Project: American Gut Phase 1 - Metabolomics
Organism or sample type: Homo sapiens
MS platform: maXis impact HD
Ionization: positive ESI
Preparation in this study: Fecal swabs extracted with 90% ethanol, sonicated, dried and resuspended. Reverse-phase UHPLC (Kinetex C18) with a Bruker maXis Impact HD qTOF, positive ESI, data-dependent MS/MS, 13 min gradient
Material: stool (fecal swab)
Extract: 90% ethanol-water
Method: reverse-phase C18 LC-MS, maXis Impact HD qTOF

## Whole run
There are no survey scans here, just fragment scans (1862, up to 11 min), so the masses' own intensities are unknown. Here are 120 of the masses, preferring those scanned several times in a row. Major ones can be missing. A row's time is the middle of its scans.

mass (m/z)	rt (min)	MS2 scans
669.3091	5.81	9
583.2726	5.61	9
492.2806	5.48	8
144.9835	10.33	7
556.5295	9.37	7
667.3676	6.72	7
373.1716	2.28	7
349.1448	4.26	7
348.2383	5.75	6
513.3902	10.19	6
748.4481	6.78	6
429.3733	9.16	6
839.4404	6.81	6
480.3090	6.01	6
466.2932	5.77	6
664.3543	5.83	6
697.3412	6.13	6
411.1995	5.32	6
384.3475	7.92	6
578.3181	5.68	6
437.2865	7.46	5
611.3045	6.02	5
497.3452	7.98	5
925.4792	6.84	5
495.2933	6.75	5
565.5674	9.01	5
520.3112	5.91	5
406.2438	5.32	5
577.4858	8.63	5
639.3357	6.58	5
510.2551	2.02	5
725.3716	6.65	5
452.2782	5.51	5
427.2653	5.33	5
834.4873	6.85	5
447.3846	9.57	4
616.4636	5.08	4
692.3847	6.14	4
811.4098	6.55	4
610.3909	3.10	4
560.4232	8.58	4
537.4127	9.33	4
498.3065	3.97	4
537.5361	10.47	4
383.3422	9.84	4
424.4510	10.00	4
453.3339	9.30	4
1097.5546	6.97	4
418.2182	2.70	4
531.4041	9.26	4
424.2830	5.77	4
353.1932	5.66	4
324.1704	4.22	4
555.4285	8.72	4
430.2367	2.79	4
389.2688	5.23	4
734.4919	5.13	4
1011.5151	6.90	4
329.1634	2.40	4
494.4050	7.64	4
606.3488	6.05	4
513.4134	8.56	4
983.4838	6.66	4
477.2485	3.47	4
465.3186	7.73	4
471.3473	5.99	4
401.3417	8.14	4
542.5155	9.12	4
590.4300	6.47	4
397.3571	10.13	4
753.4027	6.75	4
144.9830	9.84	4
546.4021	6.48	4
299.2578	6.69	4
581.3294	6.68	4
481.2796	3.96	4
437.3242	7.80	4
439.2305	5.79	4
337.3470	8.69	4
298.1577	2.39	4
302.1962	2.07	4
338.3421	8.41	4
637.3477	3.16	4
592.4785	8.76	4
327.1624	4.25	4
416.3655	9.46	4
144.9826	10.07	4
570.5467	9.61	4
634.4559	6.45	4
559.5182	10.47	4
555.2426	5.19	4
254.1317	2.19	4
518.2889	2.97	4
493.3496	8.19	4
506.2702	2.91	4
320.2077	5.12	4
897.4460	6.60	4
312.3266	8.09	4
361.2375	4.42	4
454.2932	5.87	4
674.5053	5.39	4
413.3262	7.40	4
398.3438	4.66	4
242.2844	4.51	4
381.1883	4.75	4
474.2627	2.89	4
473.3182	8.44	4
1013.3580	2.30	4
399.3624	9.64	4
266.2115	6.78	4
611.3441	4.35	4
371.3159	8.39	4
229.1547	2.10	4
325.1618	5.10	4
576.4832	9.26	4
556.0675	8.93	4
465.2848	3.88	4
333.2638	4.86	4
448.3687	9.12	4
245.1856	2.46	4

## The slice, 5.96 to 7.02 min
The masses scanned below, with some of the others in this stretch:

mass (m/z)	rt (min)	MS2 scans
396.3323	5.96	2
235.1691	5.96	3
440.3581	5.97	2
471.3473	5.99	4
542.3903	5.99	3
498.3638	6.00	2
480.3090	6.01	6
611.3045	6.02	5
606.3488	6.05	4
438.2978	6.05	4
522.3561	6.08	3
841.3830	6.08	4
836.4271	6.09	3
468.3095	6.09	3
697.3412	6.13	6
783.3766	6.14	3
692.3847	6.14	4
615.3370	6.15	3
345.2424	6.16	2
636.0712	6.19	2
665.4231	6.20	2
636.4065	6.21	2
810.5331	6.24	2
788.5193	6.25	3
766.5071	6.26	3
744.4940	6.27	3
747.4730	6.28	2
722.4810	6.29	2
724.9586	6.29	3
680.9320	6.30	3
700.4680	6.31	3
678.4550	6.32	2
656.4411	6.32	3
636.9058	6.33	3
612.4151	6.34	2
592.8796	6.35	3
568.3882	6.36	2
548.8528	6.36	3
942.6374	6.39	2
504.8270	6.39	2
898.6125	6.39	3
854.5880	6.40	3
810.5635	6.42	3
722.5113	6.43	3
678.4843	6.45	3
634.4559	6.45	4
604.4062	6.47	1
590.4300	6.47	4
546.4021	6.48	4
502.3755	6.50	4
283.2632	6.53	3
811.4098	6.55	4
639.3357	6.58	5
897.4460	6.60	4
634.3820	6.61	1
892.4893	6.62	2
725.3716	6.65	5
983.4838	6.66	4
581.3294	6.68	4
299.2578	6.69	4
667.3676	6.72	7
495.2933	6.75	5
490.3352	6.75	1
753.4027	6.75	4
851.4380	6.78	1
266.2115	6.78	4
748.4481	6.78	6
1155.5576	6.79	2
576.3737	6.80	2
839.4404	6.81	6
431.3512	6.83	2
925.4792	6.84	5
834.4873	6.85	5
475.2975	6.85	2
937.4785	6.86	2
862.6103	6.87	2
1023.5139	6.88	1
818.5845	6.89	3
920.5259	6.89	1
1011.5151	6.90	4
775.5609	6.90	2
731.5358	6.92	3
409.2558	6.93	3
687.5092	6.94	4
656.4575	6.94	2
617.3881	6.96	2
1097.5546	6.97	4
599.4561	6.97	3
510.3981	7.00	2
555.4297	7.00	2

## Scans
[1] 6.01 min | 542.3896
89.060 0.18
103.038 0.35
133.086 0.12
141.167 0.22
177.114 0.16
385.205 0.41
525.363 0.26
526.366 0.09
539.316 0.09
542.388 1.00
Ion formula probably C26H56NO10+. Confidence 0.55.
Annotated peaks: m/z 542.388 C26H56NO10+ precursor | m/z 525.363 C26H53O10+ (loss of NH3) | m/z 385.205 C16H33O10+ | m/z 177.114 C11H15NO+• | m/z 103.038 C4H7O3+ | m/z 89.060 C4H9O2+

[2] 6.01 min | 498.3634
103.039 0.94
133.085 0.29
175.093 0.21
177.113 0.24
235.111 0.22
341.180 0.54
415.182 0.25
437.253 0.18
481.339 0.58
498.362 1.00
The ion is C24H52NO9+. A better scan would help confirm this.

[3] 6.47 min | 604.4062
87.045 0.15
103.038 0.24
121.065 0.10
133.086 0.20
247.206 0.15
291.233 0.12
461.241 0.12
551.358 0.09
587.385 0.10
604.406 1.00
Ion formula probably C31H58NO10+. A better scan would help confirm this. Confidence 0.78.
Annotated peaks: m/z 604.406 C31H58NO10+ precursor | m/z 551.358 C31H51O8+ (loss of 2 H2O + NH3) | m/z 291.233 C19H31O2+ | m/z 247.206 C17H27O+ | m/z 121.065 C8H9O+ | m/z 103.038 C4H7O3+ | m/z 87.045 C4H7O2+

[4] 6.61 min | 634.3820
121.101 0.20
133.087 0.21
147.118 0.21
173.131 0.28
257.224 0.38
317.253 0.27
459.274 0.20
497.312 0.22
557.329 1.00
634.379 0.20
Small ions: 173.131 C13H17+, 121.101 C9H13+.

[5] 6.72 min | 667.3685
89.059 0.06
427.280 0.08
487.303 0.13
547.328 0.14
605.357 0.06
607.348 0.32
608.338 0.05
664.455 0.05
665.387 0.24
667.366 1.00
Losses from the precursor: C2H4O2 to 607.348, C6H12O6 to 487.303. Small ions: 89.059 C4H9O2+. Possible markers: 89.059 (polyethylene glycol unit).

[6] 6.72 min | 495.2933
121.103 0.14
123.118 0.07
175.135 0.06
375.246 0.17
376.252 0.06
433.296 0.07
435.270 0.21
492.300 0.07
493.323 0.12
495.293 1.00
Ion formula probably C25H44NaO8+. A better scan would help confirm this.

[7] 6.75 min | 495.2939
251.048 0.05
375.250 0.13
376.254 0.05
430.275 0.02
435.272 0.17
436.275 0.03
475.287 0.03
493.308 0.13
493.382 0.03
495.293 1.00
Ion formula probably C25H44NaO8+. A better scan would help confirm this.

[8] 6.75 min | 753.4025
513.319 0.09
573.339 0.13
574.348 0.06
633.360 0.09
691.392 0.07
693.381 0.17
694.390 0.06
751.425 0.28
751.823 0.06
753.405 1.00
Losses from the precursor: C2H4O2 to 693.381, C6H12O6 to 573.339.

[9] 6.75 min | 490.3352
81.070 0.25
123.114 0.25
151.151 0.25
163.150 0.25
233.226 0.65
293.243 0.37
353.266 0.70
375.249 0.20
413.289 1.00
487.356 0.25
Small ions: 81.070 C6H9+.

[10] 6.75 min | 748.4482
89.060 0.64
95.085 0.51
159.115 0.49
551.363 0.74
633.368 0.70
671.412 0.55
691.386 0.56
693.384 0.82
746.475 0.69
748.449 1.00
Ion formula probably C37H66NO14+.

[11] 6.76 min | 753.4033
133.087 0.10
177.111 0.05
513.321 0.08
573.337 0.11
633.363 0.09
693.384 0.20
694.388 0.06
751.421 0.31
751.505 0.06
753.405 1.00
Losses from the precursor: C6H12O6 to 573.337.

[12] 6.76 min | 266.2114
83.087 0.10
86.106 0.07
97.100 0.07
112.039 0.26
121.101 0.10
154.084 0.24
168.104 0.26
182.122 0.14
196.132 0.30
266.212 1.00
The ion is C16H28NO2+.

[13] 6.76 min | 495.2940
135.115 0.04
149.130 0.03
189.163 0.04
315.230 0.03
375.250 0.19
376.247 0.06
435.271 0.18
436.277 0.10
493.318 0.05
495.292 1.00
Ion formula probably C25H44NaO8+. A better scan would help confirm this. Confidence 0.81.
Annotated peaks: m/z 495.292 C25H44NaO8+ precursor | m/z 435.271 C23H40NaO6+ (loss of C2H4O2) | m/z 315.230 C19H32NaO2+ | m/z 189.163 C14H21+

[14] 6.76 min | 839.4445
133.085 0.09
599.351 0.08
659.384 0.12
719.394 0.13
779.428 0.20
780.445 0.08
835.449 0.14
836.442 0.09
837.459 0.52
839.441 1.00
Ion formula probably C41H68NaO16+. A better scan would help confirm this.

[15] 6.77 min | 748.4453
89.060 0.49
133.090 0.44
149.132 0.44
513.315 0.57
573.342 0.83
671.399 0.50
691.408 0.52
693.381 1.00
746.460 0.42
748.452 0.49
Small ions: 149.132 C11H17+, 89.060 C4H9O2+. Possible markers: 89.060 (polyethylene glycol unit).

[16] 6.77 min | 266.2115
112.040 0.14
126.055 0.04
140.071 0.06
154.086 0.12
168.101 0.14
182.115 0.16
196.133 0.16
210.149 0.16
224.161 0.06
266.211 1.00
The ion is C16H28NO2+. Confidence 0.98.
Annotated peaks: m/z 266.211 C16H28NO2+ precursor | m/z 210.149 C12H20NO2+ (loss of C4H8) | m/z 196.133 C11H18NO2+ (loss of C5H10) | m/z 168.101 C9H14NO2+ (loss of C7H14) | m/z 154.086 C8H12NO2+ | m/z 140.071 C7H10NO2+ | m/z 126.055 C6H8NO2+ | m/z 112.040 C5H6NO2+

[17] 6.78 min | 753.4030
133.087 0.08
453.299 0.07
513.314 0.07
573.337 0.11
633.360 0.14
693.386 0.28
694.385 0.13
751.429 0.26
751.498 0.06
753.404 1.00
Losses from the precursor: C6H12O6 to 573.337.

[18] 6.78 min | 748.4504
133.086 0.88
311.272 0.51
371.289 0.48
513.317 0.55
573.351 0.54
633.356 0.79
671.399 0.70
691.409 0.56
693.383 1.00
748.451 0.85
Not annotated.

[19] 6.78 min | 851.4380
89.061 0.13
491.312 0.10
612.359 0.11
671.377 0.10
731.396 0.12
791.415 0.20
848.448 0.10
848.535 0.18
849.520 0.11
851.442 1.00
Ion formula probably C42H68NaO16+.

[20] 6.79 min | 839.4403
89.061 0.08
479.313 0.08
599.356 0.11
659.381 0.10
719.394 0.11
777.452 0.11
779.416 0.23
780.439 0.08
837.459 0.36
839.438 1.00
Ion formula probably C41H68NaO16+. A better scan would help confirm this.

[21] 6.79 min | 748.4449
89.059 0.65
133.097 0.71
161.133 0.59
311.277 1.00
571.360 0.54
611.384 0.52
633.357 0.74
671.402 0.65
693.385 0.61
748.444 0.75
Small ions: 89.059 C4H9O2+. Possible markers: 89.059 (polyethylene glycol unit).

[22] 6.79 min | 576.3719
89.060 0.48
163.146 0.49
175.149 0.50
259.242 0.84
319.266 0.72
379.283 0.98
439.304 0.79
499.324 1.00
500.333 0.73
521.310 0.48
Small ions: 89.060 C4H9O2+. Possible markers: 89.060 (polyethylene glycol unit).

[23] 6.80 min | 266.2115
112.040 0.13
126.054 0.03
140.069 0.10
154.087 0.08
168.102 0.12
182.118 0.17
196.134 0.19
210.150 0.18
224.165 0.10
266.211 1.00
The ion is C16H28NO2+. A better scan would help confirm this. Confidence 0.91.
Annotated peaks: m/z 266.211 C16H28NO2+ precursor | m/z 224.165 C13H22NO2+ (loss of C3H6) | m/z 196.134 C11H18NO2+ (loss of C5H10) | m/z 182.118 C10H16NO2+ (loss of C6H12) | m/z 168.102 C9H14NO2+ (loss of C7H14) | m/z 126.054 C6H8NO2+ | m/z 112.040 C5H6NO2+
Possible structures for C16H27NO2 [M+H]+ (probability): 1-[(E)-dodec-2-enyl]pyrrolidine-2,5-dione, CCCCCCCCCC=CCN1C(=O)CCC1=O, p=11% | none of these, p=89%

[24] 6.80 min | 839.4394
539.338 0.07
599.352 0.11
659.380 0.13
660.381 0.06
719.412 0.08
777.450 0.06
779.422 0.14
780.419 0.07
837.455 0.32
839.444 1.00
Ion formula probably C41H68NaO16+. A better scan would help confirm this. Confidence 0.80.
Annotated peaks: m/z 839.444 C41H68NaO16+ precursor | m/z 779.422 C41H63O14+ | m/z 659.380 C30H59O15+ | m/z 599.352 C33H52NaO8+ | m/z 539.338 C26H51O11+

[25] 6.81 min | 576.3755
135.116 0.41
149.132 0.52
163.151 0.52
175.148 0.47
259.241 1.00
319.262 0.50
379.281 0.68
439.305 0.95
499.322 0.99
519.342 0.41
Ion formula probably C29H54NO10+. Confidence 0.60.
Annotated peaks: m/z 439.305 C25H43O6+ | m/z 379.281 C23H39O4+ | m/z 319.262 C21H35O2+ | m/z 259.241 C19H31+ | m/z 175.148 C13H19+ | m/z 149.132 C11H17+ | m/z 135.116 C10H15+

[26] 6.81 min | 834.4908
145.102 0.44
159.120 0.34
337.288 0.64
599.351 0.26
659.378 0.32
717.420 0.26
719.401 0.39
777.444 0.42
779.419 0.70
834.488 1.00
Not annotated.

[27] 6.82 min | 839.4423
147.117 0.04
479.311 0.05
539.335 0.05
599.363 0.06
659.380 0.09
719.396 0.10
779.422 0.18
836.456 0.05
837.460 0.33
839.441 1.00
Ion formula probably C41H68NaO16+. A better scan would help confirm this. Confidence 0.79.
Annotated peaks: m/z 839.441 C41H68NaO16+ precursor | m/z 659.380 C30H59O15+ | m/z 599.363 C28H55O13+ | m/z 539.335 C31H48NaO6+ | m/z 479.311 C29H44NaO4+ | m/z 147.117 C11H15+

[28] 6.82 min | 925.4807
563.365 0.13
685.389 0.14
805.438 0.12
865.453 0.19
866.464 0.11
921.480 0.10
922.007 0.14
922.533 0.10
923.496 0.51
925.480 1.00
Ion formula probably C45H74NaO18+. A better scan would help confirm this.

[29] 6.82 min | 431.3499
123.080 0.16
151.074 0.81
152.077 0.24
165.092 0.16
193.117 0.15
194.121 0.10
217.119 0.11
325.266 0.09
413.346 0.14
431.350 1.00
Ion formula probably C28H47O3+. A better scan would help confirm this.

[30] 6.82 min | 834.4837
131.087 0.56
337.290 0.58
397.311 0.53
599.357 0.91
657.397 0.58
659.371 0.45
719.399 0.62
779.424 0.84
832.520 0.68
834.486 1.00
Ion formula probably C41H72NO16+. A better scan would help confirm this.

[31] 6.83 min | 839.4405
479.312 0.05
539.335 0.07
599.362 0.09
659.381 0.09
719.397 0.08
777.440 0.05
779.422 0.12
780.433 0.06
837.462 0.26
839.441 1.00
Ion formula probably C41H68NaO16+. A better scan would help confirm this. Confidence 0.79.
Annotated peaks: m/z 839.441 C41H68NaO16+ precursor | m/z 777.440 C40H66NaO13+ (loss of CH2O3) | m/z 659.381 C30H59O15+ | m/z 599.362 C28H55O13+ | m/z 539.335 C31H48NaO6+ | m/z 479.312 C29H44NaO4+

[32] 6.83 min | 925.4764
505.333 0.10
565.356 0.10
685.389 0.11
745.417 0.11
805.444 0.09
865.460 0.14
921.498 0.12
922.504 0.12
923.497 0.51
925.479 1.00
Ion formula probably C45H74NaO18+.

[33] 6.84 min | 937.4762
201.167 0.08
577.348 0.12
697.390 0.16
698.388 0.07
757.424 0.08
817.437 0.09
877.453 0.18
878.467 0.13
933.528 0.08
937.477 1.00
Ion formula probably C46H74NaO18+. Confidence 0.84.
Annotated peaks: m/z 937.477 C46H74NaO18+ precursor | m/z 877.453 C44H70NaO16+ (loss of C2H4O2) | m/z 698.388 C36H58O13+• | m/z 697.390 C38H58NaO10+ | m/z 577.348 C34H50NaO6+

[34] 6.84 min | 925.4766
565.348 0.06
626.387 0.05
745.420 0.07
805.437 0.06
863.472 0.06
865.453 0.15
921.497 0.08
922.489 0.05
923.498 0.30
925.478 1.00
Ion formula probably C45H74NaO18+. A better scan would help confirm this. Confidence 0.72.
Annotated peaks: m/z 925.478 C45H74NaO18+ precursor | m/z 865.453 C43H70NaO16+ (loss of C2H4O2) | m/z 863.472 C44H72NaO15+ (loss of CH2O3) | m/z 565.348 C33H50NaO6+

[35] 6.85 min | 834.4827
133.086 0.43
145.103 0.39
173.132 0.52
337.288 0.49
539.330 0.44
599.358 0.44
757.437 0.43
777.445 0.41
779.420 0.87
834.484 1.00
Ion formula probably C41H72NO16+. Confidence 0.83.
Annotated peaks: m/z 834.484 C41H72NO16+ precursor | m/z 777.445 C38H67NO15+• | m/z 757.437 C39H65O14+ (loss of C2H7NO2) | m/z 337.288 C25H37+ | m/z 173.132 C13H17+

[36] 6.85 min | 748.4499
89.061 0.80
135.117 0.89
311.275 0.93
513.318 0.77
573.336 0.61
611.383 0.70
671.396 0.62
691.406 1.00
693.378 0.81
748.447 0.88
Small ions: 135.117 C10H15+.

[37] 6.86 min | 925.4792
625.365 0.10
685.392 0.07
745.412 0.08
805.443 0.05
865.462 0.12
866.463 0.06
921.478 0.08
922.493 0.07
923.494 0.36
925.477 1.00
Ion formula probably C45H74NaO18+. A better scan would help confirm this.

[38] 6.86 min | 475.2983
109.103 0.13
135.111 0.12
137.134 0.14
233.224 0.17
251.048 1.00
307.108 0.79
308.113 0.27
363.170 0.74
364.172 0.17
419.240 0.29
Ion formula probably C28H44O4P+. A better scan would help confirm this.

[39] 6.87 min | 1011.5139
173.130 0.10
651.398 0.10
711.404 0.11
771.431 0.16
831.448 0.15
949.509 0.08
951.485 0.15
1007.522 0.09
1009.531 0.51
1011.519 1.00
Losses from the precursor: C6H12O6 to 831.448.

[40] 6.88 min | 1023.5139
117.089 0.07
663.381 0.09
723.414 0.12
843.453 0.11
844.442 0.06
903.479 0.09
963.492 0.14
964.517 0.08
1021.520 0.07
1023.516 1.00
Ion formula probably C50H80NaO20+. A better scan would help confirm this.

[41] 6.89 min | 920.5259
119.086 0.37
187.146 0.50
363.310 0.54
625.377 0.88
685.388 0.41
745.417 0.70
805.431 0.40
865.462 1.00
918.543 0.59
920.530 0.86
Small ions: 119.086 C9H11+.

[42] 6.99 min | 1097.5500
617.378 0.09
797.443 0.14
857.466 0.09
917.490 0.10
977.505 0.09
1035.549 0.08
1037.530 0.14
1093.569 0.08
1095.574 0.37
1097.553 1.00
Ion formula probably C53H86NaO22+. Confidence 0.71.
Annotated peaks: m/z 1097.553 C53H86NaO22+ precursor | m/z 1035.549 C52H84NaO19+ (loss of CH2O3) | m/z 797.443 C43H66NaO12+ | m/z 617.378 C37H54NaO6+

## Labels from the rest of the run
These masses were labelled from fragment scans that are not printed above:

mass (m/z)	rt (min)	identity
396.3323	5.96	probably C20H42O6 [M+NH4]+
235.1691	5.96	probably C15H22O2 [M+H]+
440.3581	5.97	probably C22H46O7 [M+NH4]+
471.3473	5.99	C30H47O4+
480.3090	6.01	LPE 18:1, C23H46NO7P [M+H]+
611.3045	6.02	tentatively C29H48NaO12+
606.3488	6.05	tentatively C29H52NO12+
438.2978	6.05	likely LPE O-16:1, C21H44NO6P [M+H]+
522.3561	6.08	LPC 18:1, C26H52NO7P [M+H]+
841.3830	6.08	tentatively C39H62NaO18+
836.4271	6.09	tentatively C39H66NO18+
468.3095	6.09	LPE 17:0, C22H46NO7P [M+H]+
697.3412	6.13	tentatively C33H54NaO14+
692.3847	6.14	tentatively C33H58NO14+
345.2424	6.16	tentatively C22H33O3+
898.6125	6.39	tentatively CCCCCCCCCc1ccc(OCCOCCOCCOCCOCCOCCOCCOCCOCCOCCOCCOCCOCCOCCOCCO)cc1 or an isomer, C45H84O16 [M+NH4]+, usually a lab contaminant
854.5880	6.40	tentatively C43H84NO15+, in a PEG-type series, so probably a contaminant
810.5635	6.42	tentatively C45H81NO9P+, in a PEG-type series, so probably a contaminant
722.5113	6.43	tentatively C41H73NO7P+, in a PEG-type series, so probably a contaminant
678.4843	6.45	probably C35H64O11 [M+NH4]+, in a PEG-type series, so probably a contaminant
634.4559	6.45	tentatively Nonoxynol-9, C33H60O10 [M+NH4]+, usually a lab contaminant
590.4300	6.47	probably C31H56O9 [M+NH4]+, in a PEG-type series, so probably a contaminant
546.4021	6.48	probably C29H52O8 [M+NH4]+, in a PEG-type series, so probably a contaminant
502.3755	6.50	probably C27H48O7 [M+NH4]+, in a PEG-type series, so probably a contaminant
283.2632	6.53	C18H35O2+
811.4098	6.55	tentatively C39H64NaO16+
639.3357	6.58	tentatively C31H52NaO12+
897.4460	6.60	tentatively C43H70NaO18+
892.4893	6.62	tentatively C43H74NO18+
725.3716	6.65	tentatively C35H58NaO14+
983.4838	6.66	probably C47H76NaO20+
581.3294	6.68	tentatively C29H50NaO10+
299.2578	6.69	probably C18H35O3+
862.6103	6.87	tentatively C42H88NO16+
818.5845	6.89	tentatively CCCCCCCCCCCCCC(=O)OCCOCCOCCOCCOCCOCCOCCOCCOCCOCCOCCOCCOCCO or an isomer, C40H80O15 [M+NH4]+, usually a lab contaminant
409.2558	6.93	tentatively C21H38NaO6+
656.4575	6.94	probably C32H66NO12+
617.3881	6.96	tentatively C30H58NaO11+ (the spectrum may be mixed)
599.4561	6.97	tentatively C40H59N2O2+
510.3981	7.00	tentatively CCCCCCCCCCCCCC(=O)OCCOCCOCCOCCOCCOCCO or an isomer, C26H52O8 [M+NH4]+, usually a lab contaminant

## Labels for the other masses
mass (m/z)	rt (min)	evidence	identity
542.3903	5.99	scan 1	tentatively C26H56NO10+
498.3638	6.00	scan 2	probably C24H52NO9+
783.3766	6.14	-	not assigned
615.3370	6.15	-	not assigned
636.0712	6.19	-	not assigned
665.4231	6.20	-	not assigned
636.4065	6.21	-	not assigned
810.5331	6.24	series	probably a PEG-type polymer or detergent, in a series 44.026 Da apart in neutral mass
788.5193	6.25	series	probably a PEG-type polymer or detergent, in a series 44.026 Da apart in neutral mass
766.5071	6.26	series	probably a PEG-type polymer or detergent, in a series 44.026 Da apart in neutral mass
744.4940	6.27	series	probably a PEG-type polymer or detergent, in a series 44.026 Da apart in neutral mass
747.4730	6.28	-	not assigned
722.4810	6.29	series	probably a PEG-type polymer or detergent, in a series 44.026 Da apart in neutral mass
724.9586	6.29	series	probably a PEG-type polymer or detergent, in a series 44.026 Da apart in neutral mass
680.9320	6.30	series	probably a PEG-type polymer or detergent, in a series 44.026 Da apart in neutral mass
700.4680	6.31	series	probably a PEG-type polymer or detergent, in a series 44.026 Da apart in neutral mass
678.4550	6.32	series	probably a PEG-type polymer or detergent, in a series 44.026 Da apart in neutral mass
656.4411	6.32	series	probably a PEG-type polymer or detergent, in a series 44.026 Da apart in neutral mass
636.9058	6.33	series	probably a PEG-type polymer or detergent, in a series 44.026 Da apart in neutral mass
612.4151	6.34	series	probably a PEG-type polymer or detergent, in a series 44.026 Da apart in neutral mass
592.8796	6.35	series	probably a PEG-type polymer or detergent, in a series 44.026 Da apart in neutral mass
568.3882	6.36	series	probably a PEG-type polymer or detergent, in a series 44.026 Da apart in neutral mass
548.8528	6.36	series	probably a PEG-type polymer or detergent, in a series 44.026 Da apart in neutral mass
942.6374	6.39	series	probably a PEG-type polymer or detergent, in a series 44.026 Da apart in neutral mass
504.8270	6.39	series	probably a PEG-type polymer or detergent, in a series 44.026 Da apart in neutral mass
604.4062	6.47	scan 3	tentatively C31H58NO10+
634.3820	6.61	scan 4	not assigned
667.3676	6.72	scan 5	not assigned
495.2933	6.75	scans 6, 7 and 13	tentatively C25H44NaO8+
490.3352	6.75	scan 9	not assigned
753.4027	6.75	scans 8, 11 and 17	not assigned
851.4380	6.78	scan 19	tentatively C42H68NaO16+
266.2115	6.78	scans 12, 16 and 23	probably C16H28NO2+
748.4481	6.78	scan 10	tentatively C37H66NO14+
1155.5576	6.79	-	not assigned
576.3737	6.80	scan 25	tentatively C29H54NO10+
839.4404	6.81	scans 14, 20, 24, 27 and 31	tentatively C41H68NaO16+
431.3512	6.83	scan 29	tentatively C28H47O3+
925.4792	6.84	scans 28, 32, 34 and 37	tentatively C45H74NaO18+
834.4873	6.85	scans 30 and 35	tentatively C41H72NO16+
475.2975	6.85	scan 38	tentatively C28H44O4P+
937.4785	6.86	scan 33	tentatively C46H74NaO18+
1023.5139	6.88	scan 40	tentatively C50H80NaO20+
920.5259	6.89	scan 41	not assigned
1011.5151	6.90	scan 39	not assigned
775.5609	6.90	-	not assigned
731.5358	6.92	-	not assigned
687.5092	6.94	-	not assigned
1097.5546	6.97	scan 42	tentatively C53H86NaO22+
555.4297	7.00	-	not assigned